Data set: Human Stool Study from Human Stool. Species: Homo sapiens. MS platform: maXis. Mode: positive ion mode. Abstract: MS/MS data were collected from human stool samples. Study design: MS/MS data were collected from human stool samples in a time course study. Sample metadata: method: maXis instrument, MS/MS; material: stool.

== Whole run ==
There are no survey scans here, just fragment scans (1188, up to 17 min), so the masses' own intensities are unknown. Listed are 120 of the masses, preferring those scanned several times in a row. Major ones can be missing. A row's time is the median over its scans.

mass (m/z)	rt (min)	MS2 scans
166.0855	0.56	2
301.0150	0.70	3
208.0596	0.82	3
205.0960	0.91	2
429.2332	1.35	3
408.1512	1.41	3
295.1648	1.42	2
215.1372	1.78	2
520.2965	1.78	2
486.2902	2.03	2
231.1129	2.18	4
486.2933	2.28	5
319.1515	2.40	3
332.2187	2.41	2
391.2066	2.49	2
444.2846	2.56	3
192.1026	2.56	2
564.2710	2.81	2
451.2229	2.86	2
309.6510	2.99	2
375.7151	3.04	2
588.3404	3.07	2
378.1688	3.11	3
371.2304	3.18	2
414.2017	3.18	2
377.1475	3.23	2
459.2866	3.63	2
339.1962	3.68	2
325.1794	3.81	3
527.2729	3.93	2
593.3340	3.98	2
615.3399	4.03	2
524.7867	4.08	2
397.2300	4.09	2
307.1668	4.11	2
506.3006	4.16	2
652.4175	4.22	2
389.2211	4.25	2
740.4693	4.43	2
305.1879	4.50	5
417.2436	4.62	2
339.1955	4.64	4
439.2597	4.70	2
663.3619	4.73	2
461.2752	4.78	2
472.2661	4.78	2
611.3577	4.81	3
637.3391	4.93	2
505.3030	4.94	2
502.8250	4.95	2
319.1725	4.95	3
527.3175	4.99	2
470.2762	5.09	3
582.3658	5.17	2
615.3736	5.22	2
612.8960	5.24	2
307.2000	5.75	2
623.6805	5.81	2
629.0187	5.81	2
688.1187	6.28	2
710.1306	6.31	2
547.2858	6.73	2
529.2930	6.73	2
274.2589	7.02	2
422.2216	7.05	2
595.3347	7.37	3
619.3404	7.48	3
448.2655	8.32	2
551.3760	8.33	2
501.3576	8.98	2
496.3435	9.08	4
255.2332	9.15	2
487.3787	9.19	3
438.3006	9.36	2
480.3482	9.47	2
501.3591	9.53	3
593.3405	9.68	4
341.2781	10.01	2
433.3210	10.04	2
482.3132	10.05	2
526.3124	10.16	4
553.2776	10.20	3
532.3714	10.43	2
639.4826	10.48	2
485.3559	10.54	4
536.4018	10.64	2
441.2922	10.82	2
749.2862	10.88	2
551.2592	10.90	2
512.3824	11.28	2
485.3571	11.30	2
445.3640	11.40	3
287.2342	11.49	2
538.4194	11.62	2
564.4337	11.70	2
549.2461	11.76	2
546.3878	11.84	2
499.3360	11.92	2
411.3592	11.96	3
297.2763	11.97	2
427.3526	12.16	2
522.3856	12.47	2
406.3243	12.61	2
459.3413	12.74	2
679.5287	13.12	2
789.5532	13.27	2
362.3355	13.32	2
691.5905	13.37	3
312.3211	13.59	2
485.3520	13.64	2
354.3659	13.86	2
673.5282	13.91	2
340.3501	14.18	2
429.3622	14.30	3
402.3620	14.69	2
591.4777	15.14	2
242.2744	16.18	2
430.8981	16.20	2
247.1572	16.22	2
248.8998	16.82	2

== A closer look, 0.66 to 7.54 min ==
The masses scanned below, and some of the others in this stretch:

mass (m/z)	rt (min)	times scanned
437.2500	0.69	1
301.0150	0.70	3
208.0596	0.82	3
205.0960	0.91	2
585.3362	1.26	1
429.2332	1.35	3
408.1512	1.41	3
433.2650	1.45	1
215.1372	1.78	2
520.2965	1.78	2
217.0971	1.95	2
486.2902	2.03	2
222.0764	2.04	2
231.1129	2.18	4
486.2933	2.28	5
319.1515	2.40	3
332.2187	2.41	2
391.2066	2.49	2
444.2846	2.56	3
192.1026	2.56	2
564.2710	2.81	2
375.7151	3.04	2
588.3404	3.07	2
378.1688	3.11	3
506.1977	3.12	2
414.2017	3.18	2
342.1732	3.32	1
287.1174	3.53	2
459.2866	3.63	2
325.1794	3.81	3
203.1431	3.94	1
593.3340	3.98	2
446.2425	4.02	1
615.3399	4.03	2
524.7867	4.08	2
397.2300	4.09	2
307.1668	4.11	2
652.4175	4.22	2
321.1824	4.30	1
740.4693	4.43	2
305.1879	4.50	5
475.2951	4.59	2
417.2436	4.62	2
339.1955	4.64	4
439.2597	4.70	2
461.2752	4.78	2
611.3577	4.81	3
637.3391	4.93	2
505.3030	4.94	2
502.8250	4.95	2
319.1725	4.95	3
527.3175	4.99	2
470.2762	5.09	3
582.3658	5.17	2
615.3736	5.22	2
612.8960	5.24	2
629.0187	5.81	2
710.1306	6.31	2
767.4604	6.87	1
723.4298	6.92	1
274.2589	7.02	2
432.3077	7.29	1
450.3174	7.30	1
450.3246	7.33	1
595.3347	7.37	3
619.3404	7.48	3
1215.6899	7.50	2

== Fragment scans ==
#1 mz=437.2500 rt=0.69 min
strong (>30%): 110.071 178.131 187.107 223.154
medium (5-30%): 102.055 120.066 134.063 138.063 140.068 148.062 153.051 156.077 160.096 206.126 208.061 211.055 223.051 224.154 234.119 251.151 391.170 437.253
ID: Ion C20H33N6O5+, likely [M+H]+ of C20H32N6O5; structure open. A better scan would help confirm this. (p = 0.73)

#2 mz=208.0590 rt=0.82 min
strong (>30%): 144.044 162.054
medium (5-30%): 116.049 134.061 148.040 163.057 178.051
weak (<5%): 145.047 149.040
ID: Ion C10H10NO4+, likely [M+H]+ of C10H9NO4; structure open. (p = 0.95). Likely class: Indoles and derivatives.
Ranked candidates for C10H9NO4 [M+H]+:
2-(7-hydroxy-2-oxo-1,3-dihydroindol-3-yl)acetic acid, O=C(O)CC1C(=O)Nc2c(O)cccc21 0.14
2-(6-hydroxy-2-oxo-1,3-dihydroindol-3-yl)acetic acid, O=C(O)CC1C(=O)Nc2cc(O)ccc21 0.05
2-(5-hydroxy-2-oxo-1,3-dihydroindol-3-yl)acetic acid, O=C(O)CC1C(=O)Nc2ccc(O)cc21 (in silico) 0.03
none of these 0.78

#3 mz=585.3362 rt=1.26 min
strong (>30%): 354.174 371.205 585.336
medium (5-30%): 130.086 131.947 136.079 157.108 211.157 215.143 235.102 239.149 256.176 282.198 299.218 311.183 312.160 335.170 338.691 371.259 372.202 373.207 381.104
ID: Ion formula probably C25H45N8O8+. A better scan would help confirm this. (p = 0.62)

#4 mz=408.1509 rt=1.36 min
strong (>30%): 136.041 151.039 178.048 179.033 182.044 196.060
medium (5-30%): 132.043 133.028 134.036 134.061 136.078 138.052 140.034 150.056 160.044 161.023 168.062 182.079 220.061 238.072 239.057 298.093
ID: Fragment formulas: 179.033 C9H7O4+, 151.039 C8H7O3+. Ion C16H26NO11+, likely [M+H]+ of C16H25NO11; structure open. (p = 0.83).
Ranked candidates for C16H25NO11 [M+H]+:
COC1(C(=O)O)CC(O)C(NC(C)=O)C(C(OC(C)=O)C(O)COC(C)=O)O1 (in silico) 0.07
COC1(C(=O)O)CC(OC(C)=O)C(NC(C)=O)C(C(O)C(O)COC(C)=O)O1 0.03
none of these 0.90

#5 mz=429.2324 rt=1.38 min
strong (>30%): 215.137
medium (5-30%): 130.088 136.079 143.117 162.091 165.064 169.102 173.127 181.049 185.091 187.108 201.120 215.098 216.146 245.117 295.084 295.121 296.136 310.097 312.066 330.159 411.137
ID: Ion C19H33N4O7+, likely [M+H]+ of C19H32N4O7; structure open. A better scan would help confirm this. (p = 0.85).
Ranked candidates for C19H32N4O7 [M+H]+:
CC(C)C(N)C(=O)NC(CC(=O)O)C(=O)N1CCCC1C(=O)NC(C(=O)O)C(C)C (in silico) 0.11
none of these 0.89

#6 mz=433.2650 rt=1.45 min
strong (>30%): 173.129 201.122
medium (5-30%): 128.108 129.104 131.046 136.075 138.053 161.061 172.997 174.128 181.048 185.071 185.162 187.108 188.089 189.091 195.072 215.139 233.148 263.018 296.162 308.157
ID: Ion C19H37N4O7+, likely [M+H]+ of C19H36N4O7; structure open. A better scan would help confirm this. (p = 0.84)

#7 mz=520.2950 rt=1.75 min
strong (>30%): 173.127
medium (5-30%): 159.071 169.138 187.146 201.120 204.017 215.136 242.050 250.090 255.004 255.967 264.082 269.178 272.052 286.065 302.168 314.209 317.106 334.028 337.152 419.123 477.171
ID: Ion C22H42N5O9+, likely [M+H]+ of C22H41N5O9; structure open. A better scan would help confirm this. (p = 0.83)

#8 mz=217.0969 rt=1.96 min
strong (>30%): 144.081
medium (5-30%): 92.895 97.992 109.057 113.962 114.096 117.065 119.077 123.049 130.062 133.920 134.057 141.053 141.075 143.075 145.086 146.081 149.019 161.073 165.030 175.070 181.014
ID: The ion is C12H13N2O2+. (p = 0.96)

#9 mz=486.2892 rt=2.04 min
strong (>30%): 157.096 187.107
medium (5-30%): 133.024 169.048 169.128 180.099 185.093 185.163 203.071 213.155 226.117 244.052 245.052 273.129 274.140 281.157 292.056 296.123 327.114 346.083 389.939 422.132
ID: Ion C22H40N5O7+, likely [M+H]+ of C22H39N5O7; structure open. A better scan would help confirm this. (p = 0.75).
Ranked candidates for C22H39N5O7 [M+H]+:
CC(C)CC(NC(=O)C(N)C(C)C)C(=O)NC(CO)C(=O)N1CCCC1C(=O)NC(C)C(=O)O 0.25
CCC(C)C(NC(=O)C(N)C(C)C)C(=O)NC(CO)C(=O)N1CCCC1C(=O)NC(C)C(=O)O (in silico) 0.04
none of these 0.71

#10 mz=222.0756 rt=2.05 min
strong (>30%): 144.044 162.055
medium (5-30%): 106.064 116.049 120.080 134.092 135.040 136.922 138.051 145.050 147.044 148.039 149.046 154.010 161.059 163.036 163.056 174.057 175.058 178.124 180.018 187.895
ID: Fragments: 162.055 C9H8NO2+, 144.044 C9H6NO+. Ion formula probably C11H12NO4+. (p = 0.68)

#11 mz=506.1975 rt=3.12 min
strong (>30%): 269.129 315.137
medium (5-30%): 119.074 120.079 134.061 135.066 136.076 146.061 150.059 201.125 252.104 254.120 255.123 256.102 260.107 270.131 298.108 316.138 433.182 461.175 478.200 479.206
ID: Ion C27H28N3O7+, likely [M+H]+ of C27H27N3O7; structure open. (p = 0.98). Likely class: Carboxylic acids and derivatives.
Ranked candidates for C27H27N3O7 [M+H]+:
NC1Cc2ccc(O)c(c2)Oc2ccc(cc2)CC(C(=O)O)NC(=O)C(Cc2ccc(O)cc2)NC1=O (in silico) 0.14
NC1Cc2ccc(cc2)Oc2cc(ccc2O)CC(C(=O)O)N=C(O)C(Cc2ccc(O)cc2)N=C1O (in silico) 0.03
none of these 0.83

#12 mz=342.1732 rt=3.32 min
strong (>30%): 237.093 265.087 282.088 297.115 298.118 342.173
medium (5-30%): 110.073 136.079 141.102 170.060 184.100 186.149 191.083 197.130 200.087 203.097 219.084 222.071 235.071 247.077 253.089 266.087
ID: The ion is C20H24NO4+. (p = 0.98)

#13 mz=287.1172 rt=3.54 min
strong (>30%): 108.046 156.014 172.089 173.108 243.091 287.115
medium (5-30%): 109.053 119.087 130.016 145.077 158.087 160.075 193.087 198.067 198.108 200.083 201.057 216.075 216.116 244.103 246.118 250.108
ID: Assigned ions: 216.075 C11H10N3O2+, 198.067 C11H8N3O+, 173.108 C11H13N2+, 145.077 C9H9N2+, 119.087 C9H11+, 108.046 C6H6NO+. [M+H]+ of C14H14N4O3; best candidate, uncertain: 10-(2-hydroxyethyl)-7,8-dimethylbenzo[g]pteridine-2,4-dione, Cc1cc2nc3c(=O)[nH]c(=O)nc-3n(CCO)c2cc1C. (p = 0.53). Likely class: Pteridines and derivatives.
Ranked candidates for C14H14N4O3 [M+H]+:
10-(2-hydroxyethyl)-7,8-dimethylbenzo[g]pteridine-2,4-dione, Cc1cc2nc3c(=O)[nH]c(=O)nc-3n(CCO)c2cc1C 0.53
none of these 0.47

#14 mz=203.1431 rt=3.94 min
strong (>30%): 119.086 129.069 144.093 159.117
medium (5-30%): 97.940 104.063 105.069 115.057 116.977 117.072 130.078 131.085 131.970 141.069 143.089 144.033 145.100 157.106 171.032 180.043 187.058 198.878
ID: The ion is C14H19O+. (p = 0.98).
Ranked candidates for C14H18O [M+H]+:
Jasminaldehyde, CCCCCC(C=O)=Cc1ccccc1 0.27
none of these 0.73

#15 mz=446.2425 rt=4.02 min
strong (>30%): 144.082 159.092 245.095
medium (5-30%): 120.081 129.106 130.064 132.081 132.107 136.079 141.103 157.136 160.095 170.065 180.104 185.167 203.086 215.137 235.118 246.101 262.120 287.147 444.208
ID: Ion C22H32N5O5+, likely [M+H]+ of C22H31N5O5; structure open. A better scan would help confirm this. (p = 0.79)

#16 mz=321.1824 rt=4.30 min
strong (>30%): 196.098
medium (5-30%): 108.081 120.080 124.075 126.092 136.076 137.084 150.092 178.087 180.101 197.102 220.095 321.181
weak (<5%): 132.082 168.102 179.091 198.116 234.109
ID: Ion formula probably C17H25N2O4+. The call may need more than this one scan. (p = 0.61)

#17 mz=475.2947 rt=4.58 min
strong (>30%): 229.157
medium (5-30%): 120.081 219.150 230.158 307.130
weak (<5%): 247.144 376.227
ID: Ion C25H39N4O5+, likely [M+H]+ of C25H38N4O5; structure open. (p = 0.96).
Ranked candidates for C25H38N4O5 [M+H]+:
CCC(C)C(NC(=O)C1CCCN1C(=O)C(Cc1ccccc1)NC(=O)C(N)C(C)C)C(=O)O (in silico) 0.12
CC(C)CC(NC(=O)C1CCCN1C(=O)C(Cc1ccccc1)NC(=O)C(N)C(C)C)C(=O)O (in silico) 0.05
none of these 0.83

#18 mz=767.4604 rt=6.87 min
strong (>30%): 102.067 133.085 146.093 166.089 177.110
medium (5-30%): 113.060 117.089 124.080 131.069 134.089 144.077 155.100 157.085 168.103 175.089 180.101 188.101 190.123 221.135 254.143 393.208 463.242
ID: [M+H]+ of C34H70O18; probably HO-PEG17-OH, OCCOCCOCCOCCOCCOCCOCCOCCOCCOCCOCCOCCOCCOCCOCCOCCOCCO or a near isomer. (p = 0.72).
Ranked candidates for C34H70O18 [M+H]+:
HO-PEG17-OH, OCCOCCOCCOCCOCCOCCOCCOCCOCCOCCOCCOCCOCCOCCOCCOCCOCCO 0.38
none of these 0.62

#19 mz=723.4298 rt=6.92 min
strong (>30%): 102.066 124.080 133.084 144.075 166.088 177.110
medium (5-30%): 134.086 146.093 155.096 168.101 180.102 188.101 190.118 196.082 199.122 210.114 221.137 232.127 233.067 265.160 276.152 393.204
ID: Ion formula probably C32H67O17+. A better scan would help confirm this. Some main peaks are unassigned, so the spectrum may be mixed.

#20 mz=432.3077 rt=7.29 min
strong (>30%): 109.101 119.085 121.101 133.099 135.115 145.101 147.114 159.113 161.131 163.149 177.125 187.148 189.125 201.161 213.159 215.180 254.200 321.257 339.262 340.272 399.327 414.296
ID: Assigned product ions: 414.296 C26H40NO3+, 201.161 C15H21+, 135.115 C10H15+, 121.101 C9H13+. The ion is C26H42NO4+. (p = 0.99)

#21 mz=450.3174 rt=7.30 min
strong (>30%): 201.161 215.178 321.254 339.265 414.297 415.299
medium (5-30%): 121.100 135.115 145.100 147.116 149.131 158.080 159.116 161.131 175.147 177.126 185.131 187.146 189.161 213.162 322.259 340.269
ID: [M+H]+ of C26H43NO5: Glycoursodeoxycholic acid, CC(CCC(=O)NCC(=O)O)C1CCC2C3C(O)CC4CC(O)CCC4(C)C3CCC12C, or an isomer much like it. (p = 0.97). Likely class: Steroids and steroid derivatives.
Ranked candidates for C26H43NO5 [M+H]+:
Glycoursodeoxycholic acid, CC(CCC(=O)NCC(=O)O)C1CCC2C3C(O)CC4CC(O)CCC4(C)C3CCC12C 0.35
glycodeoxycholic acid, CC(CCC(=O)NCC(=O)O)C1CCC2C3CCC4CC(O)CCC4(C)C3CC(O)C12C 0.10
Glycohyodeoxycholic acid, CC(CCC(=O)NCC(=O)O)C1CCC2C3CC(O)C4CC(O)CCC4(C)C3CCC12C 0.05
none of these 0.50

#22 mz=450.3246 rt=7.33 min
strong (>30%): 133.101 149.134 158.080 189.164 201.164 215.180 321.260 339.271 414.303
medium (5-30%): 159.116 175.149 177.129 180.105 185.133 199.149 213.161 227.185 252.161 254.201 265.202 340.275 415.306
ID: Assigned product ions: 414.303 C26H40NO3+, 339.271 C24H35O+, 215.180 C16H23+, 201.164 C15H21+. [M+H]+ of C26H43NO5: glycodeoxycholic acid, CC(CCC(=O)NCC(=O)O)C1CCC2C3CCC4CC(O)CCC4(C)C3CC(O)C12C, or an isomer much like it. (p = 0.96). Likely class: Steroids and steroid derivatives.
Ranked candidates for C26H43NO5 [M+H]+:
glycodeoxycholic acid, CC(CCC(=O)NCC(=O)O)C1CCC2C3CCC4CC(O)CCC4(C)C3CC(O)C12C 0.47
Glycoursodeoxycholic acid, CC(CCC(=O)NCC(=O)O)C1CCC2C3C(O)CC4CC(O)CCC4(C)C3CCC12C 0.11
Glycohyodeoxycholic acid, CC(CCC(=O)NCC(=O)O)C1CCC2C3CC(O)C4CC(O)CCC4(C)C3CCC12C 0.05
none of these 0.37

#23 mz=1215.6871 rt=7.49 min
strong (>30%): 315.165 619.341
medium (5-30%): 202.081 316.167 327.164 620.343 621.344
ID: Ion formula probably C66H96N8NaO12+. Another ion of the same compound would help confirm this. Some main peaks are unassigned, so the spectrum may be mixed.

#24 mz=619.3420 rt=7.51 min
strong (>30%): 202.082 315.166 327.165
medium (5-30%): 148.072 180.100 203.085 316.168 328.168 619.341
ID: Likely Stercobilinogen, CCC1C(=O)NC(Cc2[nH]c(Cc3[nH]c(CC4NC(=O)C(C)C4CC)c(C)c3CCC(=O)O)c(CCC(=O)O)c2C)C1C (C33H48N4O6, [M+Na]+). (p = 0.76).
Ranked candidates for C33H48N4O6 [M+Na]+:
Stercobilinogen, CCC1C(=O)NC(Cc2[nH]c(Cc3[nH]c(CC4NC(=O)C(C)C4CC)c(C)c3CCC(=O)O)c(CCC(=O)O)c2C)C1C 0.76
none of these 0.24

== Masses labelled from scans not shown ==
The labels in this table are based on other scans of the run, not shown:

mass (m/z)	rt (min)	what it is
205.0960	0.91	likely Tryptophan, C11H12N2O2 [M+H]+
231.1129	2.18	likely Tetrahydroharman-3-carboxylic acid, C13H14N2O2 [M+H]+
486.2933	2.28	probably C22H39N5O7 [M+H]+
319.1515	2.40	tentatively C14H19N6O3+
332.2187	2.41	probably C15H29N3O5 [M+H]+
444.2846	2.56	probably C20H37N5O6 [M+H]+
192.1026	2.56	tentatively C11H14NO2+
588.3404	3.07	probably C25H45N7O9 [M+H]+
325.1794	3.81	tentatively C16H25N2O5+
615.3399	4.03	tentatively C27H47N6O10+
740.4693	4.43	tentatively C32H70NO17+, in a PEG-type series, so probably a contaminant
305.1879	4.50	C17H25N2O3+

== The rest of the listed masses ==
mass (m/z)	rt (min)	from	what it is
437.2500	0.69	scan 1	probably C20H32N6O5 [M+H]+
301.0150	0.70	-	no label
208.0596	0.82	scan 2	probably C10H9NO4 [M+H]+
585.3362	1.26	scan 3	tentatively C25H45N8O8+
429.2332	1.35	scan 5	probably C19H32N4O7 [M+H]+
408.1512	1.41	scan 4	probably C16H25NO11 [M+H]+
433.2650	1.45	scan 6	probably C19H36N4O7 [M+H]+
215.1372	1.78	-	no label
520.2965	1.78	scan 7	probably C22H41N5O9 [M+H]+
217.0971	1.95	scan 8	C12H13N2O2+
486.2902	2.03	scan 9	probably C22H39N5O7 [M+H]+
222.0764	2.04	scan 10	tentatively C11H12NO4+
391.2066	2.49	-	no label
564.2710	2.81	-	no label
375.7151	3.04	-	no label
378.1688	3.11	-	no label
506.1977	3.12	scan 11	probably C27H27N3O7 [M+H]+
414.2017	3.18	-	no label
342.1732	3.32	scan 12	C20H24NO4+
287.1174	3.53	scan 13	tentatively 10-(2-hydroxyethyl)-7,8-dimethylbenzo[g]pteridine-2,4-dione, C14H14N4O3 [M+H]+
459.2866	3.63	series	likely a PEG-type polymer or detergent, in a series with steps of C2H4O
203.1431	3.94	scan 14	C14H19O+
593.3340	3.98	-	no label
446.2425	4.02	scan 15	probably C22H31N5O5 [M+H]+
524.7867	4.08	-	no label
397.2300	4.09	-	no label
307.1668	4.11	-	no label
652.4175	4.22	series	likely a PEG-type polymer or detergent, in a series with steps of C2H4O
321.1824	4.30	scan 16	tentatively C17H25N2O4+
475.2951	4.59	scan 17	probably C25H38N4O5 [M+H]+
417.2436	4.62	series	likely a PEG-type polymer or detergent, in a series with steps of C2H4O
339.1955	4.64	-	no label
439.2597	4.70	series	likely a PEG-type polymer or detergent, in a series with steps of C2H4O
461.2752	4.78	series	likely a PEG-type polymer or detergent, in a series with steps of C2H4O
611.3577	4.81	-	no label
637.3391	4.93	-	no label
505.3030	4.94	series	likely a PEG-type polymer or detergent, in a series with steps of C2H4O
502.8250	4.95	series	likely a PEG-type polymer or detergent, in a series with steps of C2H4O
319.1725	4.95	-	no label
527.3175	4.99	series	likely a PEG-type polymer or detergent, in a series with steps of C2H4O
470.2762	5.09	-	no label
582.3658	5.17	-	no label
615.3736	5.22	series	likely a PEG-type polymer or detergent, in a series with steps of C2H4O
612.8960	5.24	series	likely a PEG-type polymer or detergent, in a series with steps of C2H4O
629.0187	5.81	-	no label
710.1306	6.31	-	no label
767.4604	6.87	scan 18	likely HO-PEG17-OH or an isomer, C34H70O18 [M+H]+, usually a lab contaminant
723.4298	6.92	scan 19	tentatively C32H67O17+ (the spectrum may be mixed)
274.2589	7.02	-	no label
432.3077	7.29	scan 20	C26H42NO4+
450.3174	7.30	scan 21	Glycoursodeoxycholic acid or an isomer, C26H43NO5 [M+H]+
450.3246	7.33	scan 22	glycodeoxycholic acid or an isomer, C26H43NO5 [M+H]+
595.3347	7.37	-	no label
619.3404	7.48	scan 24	likely Stercobilinogen, C33H48N4O6 [M+Na]+
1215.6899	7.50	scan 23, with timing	probably [2M+Na]+ of the molecule that gives 619.3404 (likely Stercobilinogen)

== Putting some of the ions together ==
- At 7.48 min, 2 masses probably come from one molecule, likely Stercobilinogen (C33H48N4O6): 619.3404 [M+Na]+ and 1215.6899 [2M+Na]+.